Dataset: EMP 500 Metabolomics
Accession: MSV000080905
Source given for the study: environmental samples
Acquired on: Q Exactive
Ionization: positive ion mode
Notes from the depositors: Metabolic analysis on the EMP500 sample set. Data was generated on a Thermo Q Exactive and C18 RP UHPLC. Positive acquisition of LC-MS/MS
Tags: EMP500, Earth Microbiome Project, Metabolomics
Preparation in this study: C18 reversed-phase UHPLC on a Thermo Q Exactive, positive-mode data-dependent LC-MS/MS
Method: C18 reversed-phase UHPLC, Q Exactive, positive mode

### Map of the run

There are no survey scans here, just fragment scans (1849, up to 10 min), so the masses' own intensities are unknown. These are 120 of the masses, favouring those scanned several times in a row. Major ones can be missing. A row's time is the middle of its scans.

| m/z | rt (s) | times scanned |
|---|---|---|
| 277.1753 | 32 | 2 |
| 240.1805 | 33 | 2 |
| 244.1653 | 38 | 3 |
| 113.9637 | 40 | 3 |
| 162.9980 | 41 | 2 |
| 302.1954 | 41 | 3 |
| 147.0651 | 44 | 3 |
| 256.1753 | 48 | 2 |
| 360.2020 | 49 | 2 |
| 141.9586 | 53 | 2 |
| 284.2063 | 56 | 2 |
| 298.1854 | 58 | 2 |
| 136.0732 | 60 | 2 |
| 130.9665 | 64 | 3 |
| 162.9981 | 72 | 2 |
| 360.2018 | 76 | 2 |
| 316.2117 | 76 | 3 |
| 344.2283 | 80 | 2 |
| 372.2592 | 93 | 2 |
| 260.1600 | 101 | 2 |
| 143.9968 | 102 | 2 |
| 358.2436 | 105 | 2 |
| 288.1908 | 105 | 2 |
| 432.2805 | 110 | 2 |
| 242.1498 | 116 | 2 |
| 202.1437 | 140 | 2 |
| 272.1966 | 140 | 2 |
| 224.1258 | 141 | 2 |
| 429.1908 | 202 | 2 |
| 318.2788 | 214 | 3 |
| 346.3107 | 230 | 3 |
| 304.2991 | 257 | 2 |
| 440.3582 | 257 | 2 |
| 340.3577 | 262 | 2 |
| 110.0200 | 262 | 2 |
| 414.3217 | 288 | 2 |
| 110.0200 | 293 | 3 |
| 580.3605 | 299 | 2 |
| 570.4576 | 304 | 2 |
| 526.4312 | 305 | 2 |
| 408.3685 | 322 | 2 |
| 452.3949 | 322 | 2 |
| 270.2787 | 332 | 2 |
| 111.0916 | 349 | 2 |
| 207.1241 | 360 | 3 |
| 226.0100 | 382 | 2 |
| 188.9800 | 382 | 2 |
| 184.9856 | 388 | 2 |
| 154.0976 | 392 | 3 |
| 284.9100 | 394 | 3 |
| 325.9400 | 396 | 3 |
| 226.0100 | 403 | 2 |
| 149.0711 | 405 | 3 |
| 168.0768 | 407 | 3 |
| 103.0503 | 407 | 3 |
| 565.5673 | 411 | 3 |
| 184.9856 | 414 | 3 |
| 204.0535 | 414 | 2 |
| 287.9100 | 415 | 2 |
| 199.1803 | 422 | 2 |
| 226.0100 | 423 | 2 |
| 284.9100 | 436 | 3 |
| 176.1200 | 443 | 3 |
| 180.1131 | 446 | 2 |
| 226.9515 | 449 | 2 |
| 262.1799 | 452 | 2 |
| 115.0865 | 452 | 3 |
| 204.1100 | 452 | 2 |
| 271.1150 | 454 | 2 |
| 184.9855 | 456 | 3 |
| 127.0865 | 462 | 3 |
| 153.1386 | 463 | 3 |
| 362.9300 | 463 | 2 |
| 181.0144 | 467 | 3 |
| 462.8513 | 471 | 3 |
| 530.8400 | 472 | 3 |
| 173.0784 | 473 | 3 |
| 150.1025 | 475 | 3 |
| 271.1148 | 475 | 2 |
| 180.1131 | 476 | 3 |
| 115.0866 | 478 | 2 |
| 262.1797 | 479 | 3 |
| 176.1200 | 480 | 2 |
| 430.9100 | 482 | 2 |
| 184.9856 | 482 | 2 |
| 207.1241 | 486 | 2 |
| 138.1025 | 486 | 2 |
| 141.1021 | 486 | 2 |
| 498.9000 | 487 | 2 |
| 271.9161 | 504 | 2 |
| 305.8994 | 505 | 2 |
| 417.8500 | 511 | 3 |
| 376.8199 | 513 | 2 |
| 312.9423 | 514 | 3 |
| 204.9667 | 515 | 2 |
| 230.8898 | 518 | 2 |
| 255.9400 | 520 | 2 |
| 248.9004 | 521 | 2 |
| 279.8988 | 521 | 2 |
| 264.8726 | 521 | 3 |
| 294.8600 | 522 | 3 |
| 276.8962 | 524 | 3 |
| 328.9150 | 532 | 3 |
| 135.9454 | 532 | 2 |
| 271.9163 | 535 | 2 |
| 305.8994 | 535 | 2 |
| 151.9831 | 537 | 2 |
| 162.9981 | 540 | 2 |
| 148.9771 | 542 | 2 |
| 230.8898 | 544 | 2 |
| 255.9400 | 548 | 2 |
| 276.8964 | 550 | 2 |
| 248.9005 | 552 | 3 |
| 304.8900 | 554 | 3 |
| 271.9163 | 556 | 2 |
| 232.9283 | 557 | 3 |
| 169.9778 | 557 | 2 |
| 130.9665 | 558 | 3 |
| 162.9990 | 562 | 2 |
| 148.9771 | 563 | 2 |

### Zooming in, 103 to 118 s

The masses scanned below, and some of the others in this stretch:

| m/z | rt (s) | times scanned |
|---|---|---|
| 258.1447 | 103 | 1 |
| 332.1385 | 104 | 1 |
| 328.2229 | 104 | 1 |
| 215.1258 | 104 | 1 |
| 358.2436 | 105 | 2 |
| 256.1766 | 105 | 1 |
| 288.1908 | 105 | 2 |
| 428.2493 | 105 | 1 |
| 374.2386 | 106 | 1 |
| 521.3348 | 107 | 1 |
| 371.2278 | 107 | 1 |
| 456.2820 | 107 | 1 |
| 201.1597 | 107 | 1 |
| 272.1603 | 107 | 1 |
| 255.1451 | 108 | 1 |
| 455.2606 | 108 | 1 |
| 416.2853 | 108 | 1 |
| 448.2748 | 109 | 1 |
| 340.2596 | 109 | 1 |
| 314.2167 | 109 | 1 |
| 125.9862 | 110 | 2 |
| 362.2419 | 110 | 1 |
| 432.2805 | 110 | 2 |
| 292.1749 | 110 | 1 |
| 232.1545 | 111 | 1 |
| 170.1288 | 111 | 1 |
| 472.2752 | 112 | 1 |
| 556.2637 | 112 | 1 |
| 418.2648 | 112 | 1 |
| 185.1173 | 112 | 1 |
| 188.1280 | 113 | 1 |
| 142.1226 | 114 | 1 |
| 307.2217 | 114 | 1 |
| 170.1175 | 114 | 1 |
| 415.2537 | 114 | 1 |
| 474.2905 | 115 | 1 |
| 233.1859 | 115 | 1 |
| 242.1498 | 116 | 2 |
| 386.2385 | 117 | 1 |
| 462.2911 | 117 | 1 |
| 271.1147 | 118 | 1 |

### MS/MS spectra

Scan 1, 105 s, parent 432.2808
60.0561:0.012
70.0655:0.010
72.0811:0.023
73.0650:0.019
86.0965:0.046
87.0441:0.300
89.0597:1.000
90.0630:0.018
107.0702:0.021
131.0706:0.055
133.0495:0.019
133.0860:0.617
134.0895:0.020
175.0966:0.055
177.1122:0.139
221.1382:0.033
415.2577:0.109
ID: [M+NH4]+ of C18H38O10, probably Nonaethylene glycol, OCCOCCOCCOCCOCCOCCOCCOCCOCCO. Estimated probability 0.87. Class: Organooxygen compounds.
Structure candidates for C18H38O10 [M+NH4]+, most likely first: Nonaethylene glycol, OCCOCCOCCOCCOCCOCCOCCOCCOCCO 87%; something else 13%
Peak formulas, by exact mass: 177.1122: C8H17O4+ (*CCOCCOCCOCCO); 175.0966: C8H15O4+; 133.0860: C6H13O3+ (*CCOCCOCCO); 131.0706: C6H11O3+; 89.0597: C4H9O2+ (*CCOCCO); 87.0441: C4H7O2+

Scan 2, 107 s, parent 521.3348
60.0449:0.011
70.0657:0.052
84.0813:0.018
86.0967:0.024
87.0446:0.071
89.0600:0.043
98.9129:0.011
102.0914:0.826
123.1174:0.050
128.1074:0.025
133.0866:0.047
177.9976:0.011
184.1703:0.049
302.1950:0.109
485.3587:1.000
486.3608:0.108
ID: Losses from the precursor: HCl to 485.3587. Fragments with one fitting formula: 123.1174 C9H15+, 102.0914 C5H12NO+, 87.0446 C4H7O2+, 70.0657 C4H8N+. No confident formula. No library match.

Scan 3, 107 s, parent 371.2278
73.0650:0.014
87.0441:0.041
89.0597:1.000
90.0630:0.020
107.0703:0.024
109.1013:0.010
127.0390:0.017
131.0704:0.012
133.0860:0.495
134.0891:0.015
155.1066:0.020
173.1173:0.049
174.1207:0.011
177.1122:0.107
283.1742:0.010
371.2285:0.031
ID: [M+H]+ of C16H34O9, probably Octaethylene glycol, OCCOCCOCCOCCOCCOCCOCCOCCO. Estimated probability 0.73. Class: Organooxygen compounds.
Structure candidates for C16H34O9 [M+H]+, most likely first: Octaethylene glycol, OCCOCCOCCOCCOCCOCCOCCOCCO 73%; something else 27%
Peak formulas, by exact mass: 371.2285: C16H35O9+ (precursor); 177.1122: C8H17O4+ (*CCOCCOCCOCCO); 173.1173: C9H17O3+; 133.0860: C6H13O3+ (*CCOCCOCCO); 89.0597: C4H9O2+ (*CCOCCO); 87.0441: C4H7O2+

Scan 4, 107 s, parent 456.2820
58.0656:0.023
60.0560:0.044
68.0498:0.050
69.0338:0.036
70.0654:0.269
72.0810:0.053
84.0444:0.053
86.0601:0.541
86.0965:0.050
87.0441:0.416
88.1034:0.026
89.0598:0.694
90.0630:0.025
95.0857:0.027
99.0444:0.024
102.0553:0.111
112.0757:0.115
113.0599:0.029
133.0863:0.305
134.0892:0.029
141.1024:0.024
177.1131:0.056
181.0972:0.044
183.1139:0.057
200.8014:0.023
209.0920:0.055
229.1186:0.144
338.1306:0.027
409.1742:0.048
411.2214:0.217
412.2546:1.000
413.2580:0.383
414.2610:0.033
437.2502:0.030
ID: Ion C21H38N5O6+, likely [M+H]+ of C21H37N5O6; structure open. Estimated probability 0.89. Class: Polypeptides. This scan alone may not settle the call.
Peak formulas, by exact mass: 412.2546: C19H34N5O5+; 229.1186: C10H17N2O4+; 209.0920: C10H13N2O3+; 183.1139: C9H15N2O2+; 181.0972: C9H13N2O2+; 112.0757: C6H10NO+; 102.0553: C4H8NO2+; 87.0441: C4H7O2+; 86.0965: C5H12N+; 86.0601: C4H8NO+; 84.0444: C4H6NO+; 72.0810: C4H10N+; 70.0654: C4H8N+; 68.0498: C4H6N+

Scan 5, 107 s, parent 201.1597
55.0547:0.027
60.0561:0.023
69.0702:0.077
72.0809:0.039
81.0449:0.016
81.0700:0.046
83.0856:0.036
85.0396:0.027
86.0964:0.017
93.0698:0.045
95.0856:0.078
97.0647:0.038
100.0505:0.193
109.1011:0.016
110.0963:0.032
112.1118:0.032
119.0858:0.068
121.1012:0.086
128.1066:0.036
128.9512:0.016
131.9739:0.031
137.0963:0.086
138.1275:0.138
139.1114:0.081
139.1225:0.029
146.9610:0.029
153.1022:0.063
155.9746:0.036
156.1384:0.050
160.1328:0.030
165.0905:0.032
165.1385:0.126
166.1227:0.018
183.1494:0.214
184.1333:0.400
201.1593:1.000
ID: Composition C10H21N2O2+; not identified further. Estimated probability 0.91.
Peak formulas, by exact mass: 201.1593: C10H21N2O2+ (precursor); 184.1333: C10H18NO2+; 183.1494: C10H19N2O+; 166.1227: C10H16NO+; 165.1385: C10H17N2+; 160.1328: C8H18NO2+; 156.1384: C9H18NO+; 153.1022: C8H13N2O+; 139.1225: C8H15N2+; 139.1114: C9H15O+; 138.1275: C9H16N+; 137.0963: C9H13O+; 128.1066: C7H14NO+; 121.1012: C9H13+; 119.0858: C9H11+; 112.1118: C7H14N+; 110.0963: C7H12N+; 109.1011: C8H13+; 97.0647: C6H9O+; 95.0856: C7H11+; 93.0698: C7H9+; 86.0964: C5H12N+; 85.0396: C3H5N2O+; 83.0856: C6H11+; 81.0700: C6H9+; 72.0809: C4H10N+; 69.0702: C5H9+; 55.0547: C4H7+

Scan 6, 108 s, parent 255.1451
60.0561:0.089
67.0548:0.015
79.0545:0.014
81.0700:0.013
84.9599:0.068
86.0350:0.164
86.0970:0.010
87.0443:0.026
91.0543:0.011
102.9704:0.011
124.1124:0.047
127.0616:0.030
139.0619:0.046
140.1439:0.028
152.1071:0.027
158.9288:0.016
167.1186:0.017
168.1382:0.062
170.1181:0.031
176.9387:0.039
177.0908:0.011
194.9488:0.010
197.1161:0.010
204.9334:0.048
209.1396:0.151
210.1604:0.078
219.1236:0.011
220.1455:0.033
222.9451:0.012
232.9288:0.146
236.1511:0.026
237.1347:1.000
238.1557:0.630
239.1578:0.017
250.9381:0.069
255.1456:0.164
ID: Ion C11H19N4O3+, likely [M+H]+ of C11H18N4O3; structure open. Estimated probability 0.80.
Peak formulas, by exact mass: 255.1456: C11H19N4O3+ (precursor); 237.1347: C11H17N4O2+; 209.1396: C10H17N4O+; 168.1382: C10H18NO+; 139.0619: C5H7N4O+; 124.1124: C8H14N+

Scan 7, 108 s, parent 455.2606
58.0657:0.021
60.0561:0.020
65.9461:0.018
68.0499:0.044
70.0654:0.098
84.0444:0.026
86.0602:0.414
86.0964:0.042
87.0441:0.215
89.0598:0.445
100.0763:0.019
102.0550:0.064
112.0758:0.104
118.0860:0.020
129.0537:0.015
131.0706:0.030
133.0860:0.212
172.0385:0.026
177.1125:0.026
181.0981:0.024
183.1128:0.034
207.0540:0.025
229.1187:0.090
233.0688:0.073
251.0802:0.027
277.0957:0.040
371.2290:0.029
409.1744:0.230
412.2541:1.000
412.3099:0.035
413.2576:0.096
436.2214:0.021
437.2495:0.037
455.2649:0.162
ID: Losses from the precursor: HNCO to 412.2541. Fragments with one fitting formula: 133.0860 C6H13O3+, 112.0758 C6H10NO+, 102.0550 C4H8NO2+, 89.0598 C4H9O2+, 87.0441 C4H7O2+, 86.0602 C4H8NO+, 70.0654 C4H8N+. Possible markers: 133.0860 (polyethylene glycol unit), 89.0598 (polyethylene glycol unit). Ranked ion formulas (unconfirmed): C19H39N2O10+, score 0.33. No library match.

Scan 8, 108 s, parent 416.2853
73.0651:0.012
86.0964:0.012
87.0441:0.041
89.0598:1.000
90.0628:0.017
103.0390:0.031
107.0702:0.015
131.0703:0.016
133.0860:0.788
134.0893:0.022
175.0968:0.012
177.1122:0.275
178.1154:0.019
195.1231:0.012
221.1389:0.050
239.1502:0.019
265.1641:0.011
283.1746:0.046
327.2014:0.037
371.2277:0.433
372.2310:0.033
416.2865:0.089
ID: Ion C18H42NO9+, likely [M+NH4]+ of C18H38O9; structure open. Estimated probability 0.84. Class: Organooxygen compounds.
Structure candidates for C18H38O9 [M+NH4]+, most likely first: 3,6,9,12,15,18,21,24-octaoxahexacosan-1-ol, CCOCCOCCOCCOCCOCCOCCOCCOCCO 41%; something else 59%
Peak formulas, by exact mass: 416.2865: C18H42NO9+ (precursor); 371.2277: C16H35O9+; 283.1746: C12H27O7+; 221.1389: C10H21O5+; 177.1122: C8H17O4+; 133.0860: C6H13O3+; 89.0598: C4H9O2+; 87.0441: C4H7O2+

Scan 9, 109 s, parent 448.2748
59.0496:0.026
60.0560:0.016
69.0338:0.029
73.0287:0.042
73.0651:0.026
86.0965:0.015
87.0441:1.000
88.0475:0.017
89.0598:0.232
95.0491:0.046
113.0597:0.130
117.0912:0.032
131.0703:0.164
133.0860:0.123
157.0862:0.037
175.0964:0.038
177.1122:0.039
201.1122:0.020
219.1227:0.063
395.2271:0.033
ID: Tentative composition C18H42NO11+. Estimated probability 0.66.
Peak formulas, by exact mass: 219.1227: C10H19O5+; 133.0860: C6H13O3+; 131.0703: C6H11O3+; 113.0597: C6H9O2+; 95.0491: C6H7O+; 89.0598: C4H9O2+; 87.0441: C4H7O2+; 73.0287: C3H5O2+

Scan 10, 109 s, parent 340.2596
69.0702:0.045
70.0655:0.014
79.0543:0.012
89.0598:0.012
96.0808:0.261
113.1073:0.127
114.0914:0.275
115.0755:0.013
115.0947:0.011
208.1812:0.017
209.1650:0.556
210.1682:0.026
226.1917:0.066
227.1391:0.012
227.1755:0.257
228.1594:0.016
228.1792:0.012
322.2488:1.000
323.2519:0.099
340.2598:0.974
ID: [M+H]+ of C18H33N3O3, probably O=C1CCCCCNC(=O)CCCCCNC(=O)CCCCCN1. Estimated probability 0.75. Class: Lactams.
Structure candidates for C18H33N3O3 [M+H]+, most likely first: O=C1CCCCCNC(=O)CCCCCNC(=O)CCCCCN1 75%; something else 25%
Peak formulas, by exact mass: 340.2598: C18H34N3O3+ (precursor); 322.2488: C18H32N3O2+; 227.1755: C12H23N2O2+; 226.1917: C12H24N3O+; 209.1650: C12H21N2O+; 114.0914: C6H12NO+; 113.1073: C6H13N2+; 96.0808: C6H10N+; 69.0702: C5H9+

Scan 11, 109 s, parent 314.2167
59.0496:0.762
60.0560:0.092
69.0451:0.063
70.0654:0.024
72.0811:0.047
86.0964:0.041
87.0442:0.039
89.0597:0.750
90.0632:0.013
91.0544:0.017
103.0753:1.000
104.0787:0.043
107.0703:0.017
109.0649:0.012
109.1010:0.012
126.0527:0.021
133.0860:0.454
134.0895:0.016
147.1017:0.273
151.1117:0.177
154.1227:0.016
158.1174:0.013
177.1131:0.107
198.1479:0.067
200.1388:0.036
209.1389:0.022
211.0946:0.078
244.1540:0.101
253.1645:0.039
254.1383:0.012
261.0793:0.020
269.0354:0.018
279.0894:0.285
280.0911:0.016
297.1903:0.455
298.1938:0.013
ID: [M+NH4]+ of C13H28O7, probably hexaethylene glycol monomethyl ether, COCCOCCOCCOCCOCCOCCO. Estimated probability 0.77. Class: Organooxygen compounds.
Structure candidates for C13H28O7 [M+NH4]+, most likely first: hexaethylene glycol monomethyl ether, COCCOCCOCCOCCOCCOCCO 77%; something else 23%
Peak formulas, by exact mass: 297.1903: C13H29O7+; 244.1540: C12H22NO4+; 151.1117: C10H15O+; 147.1017: C7H15O3+ (*CCOCCOCCOC); 133.0860: C6H13O3+; 103.0753: C5H11O2+ (*CCOCCOC); 89.0597: C4H9O2+; 59.0496: C3H7O+

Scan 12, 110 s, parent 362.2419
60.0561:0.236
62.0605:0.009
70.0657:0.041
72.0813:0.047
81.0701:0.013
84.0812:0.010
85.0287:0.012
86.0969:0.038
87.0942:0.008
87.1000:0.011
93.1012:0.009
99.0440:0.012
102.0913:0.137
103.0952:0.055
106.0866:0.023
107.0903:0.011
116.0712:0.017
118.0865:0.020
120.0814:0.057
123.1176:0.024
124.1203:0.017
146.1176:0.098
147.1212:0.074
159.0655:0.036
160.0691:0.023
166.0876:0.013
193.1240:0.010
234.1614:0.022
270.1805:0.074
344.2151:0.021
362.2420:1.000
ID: Comes out with scan 10, and the two masses fit one molecule, C18H33N3O3, as [M+H]+ there and [M+Na]+ here. Going by this scan only: Fragments with one fitting formula: 146.1176 C7H16NO2+, 123.1176 C9H15+, 120.0814 C8H10N+, 118.0865 C5H12NO2+, 116.0712 C5H10NO2+, 106.0866 C4H12NO2+, 99.0440 C5H7O2+, 86.0969 C5H12N+, 81.0701 C6H9+, 72.0813 C4H10N+, 70.0657 C4H8N+. Possible markers: 120.0814 (phenylalanine immonium), 86.0969 (leucine or isoleucine immonium), 70.0657 (proline immonium). No confident formula. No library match.

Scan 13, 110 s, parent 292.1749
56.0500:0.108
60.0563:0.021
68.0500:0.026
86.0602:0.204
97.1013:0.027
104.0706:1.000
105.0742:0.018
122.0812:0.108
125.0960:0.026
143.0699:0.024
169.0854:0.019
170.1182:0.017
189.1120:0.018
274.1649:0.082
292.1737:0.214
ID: Ion C13H26NO6+, likely [M+H]+ of C13H25NO6; structure open. Estimated probability 0.96.
Structure candidates for C13H25NO6 [M+H]+, most likely first: O=C(O)CCCCCCCC(=O)NC(CO)(CO)CO (in silico) 20%; something else 80%
Peak formulas, by exact mass: 292.1737: C13H26NO6+ (precursor); 274.1649: C13H24NO5+; 122.0812: C4H12NO3+; 104.0706: C4H10NO2+; 86.0602: C4H8NO+; 56.0500: C3H6N+

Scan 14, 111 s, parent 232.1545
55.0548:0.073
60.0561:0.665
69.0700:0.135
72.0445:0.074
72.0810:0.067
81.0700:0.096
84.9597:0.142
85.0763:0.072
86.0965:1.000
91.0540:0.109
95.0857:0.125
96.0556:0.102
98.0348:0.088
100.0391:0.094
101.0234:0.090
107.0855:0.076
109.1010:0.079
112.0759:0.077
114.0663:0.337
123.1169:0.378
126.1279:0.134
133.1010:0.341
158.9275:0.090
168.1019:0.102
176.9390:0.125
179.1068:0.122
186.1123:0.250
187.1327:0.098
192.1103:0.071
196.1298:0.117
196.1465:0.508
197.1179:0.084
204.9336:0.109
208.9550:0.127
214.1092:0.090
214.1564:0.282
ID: Tentative composition C11H22NO4+. Estimated probability 0.60.
Peak formulas, by exact mass: 197.1179: C11H17O3+; 187.1327: C10H19O3+; 186.1123: C9H16NO3+; 179.1068: C11H15O2+; 168.1019: C9H14NO2+; 133.1010: C10H13+; 126.1279: C8H16N+; 123.1169: C9H15+; 112.0759: C6H10NO+; 109.1010: C8H13+; 107.0855: C8H11+; 101.0234: C4H5O3+; 100.0391: C4H6NO2+; 95.0857: C7H11+; 91.0540: C7H7+; 86.0965: C5H12N+; 81.0700: C6H9+; 72.0810: C4H10N+; 72.0445: C3H6NO+; 69.0700: C5H9+; 55.0548: C4H7+

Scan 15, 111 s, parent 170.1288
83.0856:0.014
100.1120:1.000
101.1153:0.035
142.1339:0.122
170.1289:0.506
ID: Ion C8H16N3O+, likely [M+H]+ of C8H15N3O; structure open. Estimated probability 0.99.
Structure candidates for C8H15N3O [M+H]+, most likely first: 2-amino-4-pentyl-1,4-dihydroimidazol-5-one, CCCCCC1N=C(N)NC1=O 49%; 2-amino-4-methyl-4-(2-methylpropyl)-1H-imidazol-5-one, CC(C)CC1(C)N=C(N)NC1=O 4%; something else 47%
Peak formulas, by exact mass: 170.1289: C8H16N3O+ (precursor); 142.1339: C7H16N3+; 100.1120: C6H14N+

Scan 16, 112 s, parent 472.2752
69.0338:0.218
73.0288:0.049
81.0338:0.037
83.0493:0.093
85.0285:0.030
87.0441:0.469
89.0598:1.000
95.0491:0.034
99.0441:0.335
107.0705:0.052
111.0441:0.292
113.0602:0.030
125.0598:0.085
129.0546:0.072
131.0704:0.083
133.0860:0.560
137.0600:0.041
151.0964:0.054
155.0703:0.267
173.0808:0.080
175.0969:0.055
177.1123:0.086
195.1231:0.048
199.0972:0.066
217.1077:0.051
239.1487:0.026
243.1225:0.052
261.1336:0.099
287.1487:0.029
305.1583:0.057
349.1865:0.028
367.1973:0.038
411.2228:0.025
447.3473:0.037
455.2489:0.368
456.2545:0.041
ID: Ion C20H42NO11+, likely [M+NH4]+ of C20H38O11; structure open. Estimated probability 0.97.
Structure candidates for C20H38O11 [M+NH4]+, most likely first: OCCOCCOCCOCCOC1COC2C(OCCOCCOCCO)COC12 (in silico) 12%; OCCOCCOCCOCCOC=COC=COCCOCCOCCOCCO (in silico) 3%; something else 85%
Peak formulas, by exact mass: 455.2489: C20H39O11+; 243.1225: C12H19O5+; 217.1077: C10H17O5+; 199.0972: C10H15O4+; 195.1231: C8H19O5+; 177.1123: C8H17O4+; 175.0969: C8H15O4+; 173.0808: C8H13O4+; 155.0703: C8H11O3+; 151.0964: C6H15O4+; 137.0600: C8H9O2+; 133.0860: C6H13O3+; 131.0704: C6H11O3+; 129.0546: C6H9O3+; 125.0598: C7H9O2+; 111.0441: C6H7O2+; 107.0705: C4H11O3+; 99.0441: C5H7O2+; 89.0598: C4H9O2+; 87.0441: C4H7O2+; 83.0493: C5H7O+; 73.0288: C3H5O2+; 69.0338: C4H5O+

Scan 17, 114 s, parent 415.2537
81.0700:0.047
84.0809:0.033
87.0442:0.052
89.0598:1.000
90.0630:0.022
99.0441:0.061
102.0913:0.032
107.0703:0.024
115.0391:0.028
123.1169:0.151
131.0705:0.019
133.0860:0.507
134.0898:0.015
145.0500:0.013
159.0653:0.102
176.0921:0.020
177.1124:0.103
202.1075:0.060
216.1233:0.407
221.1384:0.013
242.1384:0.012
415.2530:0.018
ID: Elutes with scan 1, and the two masses fit one molecule, C18H38O10, as [M+NH4]+ there and [M+H]+ here. [M+H]+ of C18H38O10, probably Nonaethylene glycol, OCCOCCOCCOCCOCCOCCOCCOCCOCCO. Estimated probability 0.86. Class: Organooxygen compounds.
Structure candidates for C18H38O10 [M+H]+, most likely first: Nonaethylene glycol, OCCOCCOCCOCCOCCOCCOCCOCCOCCO 86%; something else 14%
Peak formulas, by exact mass: 415.2530: C18H39O10+ (precursor); 177.1124: C8H17O4+ (*CCOCCOCCOCCO); 159.0653: C7H11O4+; 133.0860: C6H13O3+ (*CCOCCOCCO); 123.1169: C9H15+; 99.0441: C5H7O2+; 89.0598: C4H9O2+ (*CCOCCO); 87.0442: C4H7O2+; 81.0700: C6H9+

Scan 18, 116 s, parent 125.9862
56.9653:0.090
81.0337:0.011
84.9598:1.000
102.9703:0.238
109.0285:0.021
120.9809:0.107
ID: Reads as calcium adduct ion (CaC3H4NO2+). Estimated probability 0.65.

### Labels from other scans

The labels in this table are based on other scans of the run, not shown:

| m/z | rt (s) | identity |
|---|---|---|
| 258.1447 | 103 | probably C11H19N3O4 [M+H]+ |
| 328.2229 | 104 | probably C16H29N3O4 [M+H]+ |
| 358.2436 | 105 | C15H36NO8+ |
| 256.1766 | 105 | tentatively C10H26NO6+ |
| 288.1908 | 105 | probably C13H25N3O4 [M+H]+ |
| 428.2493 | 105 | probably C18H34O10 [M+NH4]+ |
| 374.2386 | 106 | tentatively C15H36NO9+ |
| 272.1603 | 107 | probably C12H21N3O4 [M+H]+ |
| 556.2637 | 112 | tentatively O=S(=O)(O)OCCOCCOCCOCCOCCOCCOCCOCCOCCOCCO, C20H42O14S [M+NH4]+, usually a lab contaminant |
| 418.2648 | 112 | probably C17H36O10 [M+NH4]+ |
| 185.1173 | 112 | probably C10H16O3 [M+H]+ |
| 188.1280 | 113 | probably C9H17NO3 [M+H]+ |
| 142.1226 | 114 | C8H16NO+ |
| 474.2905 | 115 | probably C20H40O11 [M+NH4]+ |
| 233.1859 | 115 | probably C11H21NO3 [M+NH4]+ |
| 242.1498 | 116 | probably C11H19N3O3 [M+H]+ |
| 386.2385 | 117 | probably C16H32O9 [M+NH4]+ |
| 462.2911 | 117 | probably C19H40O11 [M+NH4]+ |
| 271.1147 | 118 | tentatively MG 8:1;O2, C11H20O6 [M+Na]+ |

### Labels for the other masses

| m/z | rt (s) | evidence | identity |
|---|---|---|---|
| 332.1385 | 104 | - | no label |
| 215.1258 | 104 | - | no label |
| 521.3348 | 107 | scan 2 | no label |
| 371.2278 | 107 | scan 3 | likely Octaethylene glycol, C16H34O9 [M+H]+, usually a lab contaminant |
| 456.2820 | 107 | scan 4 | probably C21H37N5O6 [M+H]+ |
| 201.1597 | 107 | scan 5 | C10H21N2O2+ |
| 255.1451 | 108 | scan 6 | probably C11H18N4O3 [M+H]+ |
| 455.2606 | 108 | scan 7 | no label |
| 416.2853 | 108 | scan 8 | probably C18H38O9 [M+NH4]+, in a PEG-type series, so probably a contaminant |
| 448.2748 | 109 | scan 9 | tentatively C18H42NO11+ |
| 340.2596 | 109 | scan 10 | likely O=C1CCCCCNC(=O)CCCCCNC(=O)CCCCCN1, C18H33N3O3 [M+H]+, usually a lab contaminant |
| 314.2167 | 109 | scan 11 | likely hexaethylene glycol monomethyl ether, C13H28O7 [M+NH4]+, usually a lab contaminant |
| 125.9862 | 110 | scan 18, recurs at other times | probably a calcium adduct ion (perhaps background, or a peak's tail) |
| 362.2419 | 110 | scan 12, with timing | probably [M+Na]+ of the molecule that gives 340.2596 (likely O=C1CCCCCNC(=O)CCCCCNC(=O)CCCCCN1), usually a lab contaminant |
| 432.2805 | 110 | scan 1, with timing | probably [M+NH4]+ of the molecule that gives 415.2537 (likely Nonaethylene glycol), usually a lab contaminant |
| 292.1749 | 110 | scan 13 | probably C13H25NO6 [M+H]+ |
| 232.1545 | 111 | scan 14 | tentatively C11H22NO4+ |
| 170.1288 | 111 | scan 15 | probably C8H15N3O [M+H]+ |
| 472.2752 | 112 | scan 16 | probably C20H38O11 [M+NH4]+ |
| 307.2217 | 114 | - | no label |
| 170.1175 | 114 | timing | probably [M+H-H2O]+ of the molecule that gives 188.1280 (C9H17NO3) |
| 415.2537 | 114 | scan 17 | likely Nonaethylene glycol, C18H38O10 [M+H]+, usually a lab contaminant |

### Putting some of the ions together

- At 109 s, 2 masses probably come from one molecule, likely O=C1CCCCCNC(=O)CCCCCNC(=O)CCCCCN1 (C18H33N3O3), usually a lab contaminant: 340.2596 [M+H]+ and 362.2419 [M+Na]+.
- At 113 s, 2 masses probably come from one molecule, C9H17NO3: 188.1280 [M+H]+ and 170.1175 [M+H-H2O]+.
- At 114 s, 2 masses probably come from one molecule, likely Nonaethylene glycol (C18H38O10), usually a lab contaminant: 415.2537 [M+H]+ and 432.2805 [M+NH4]+.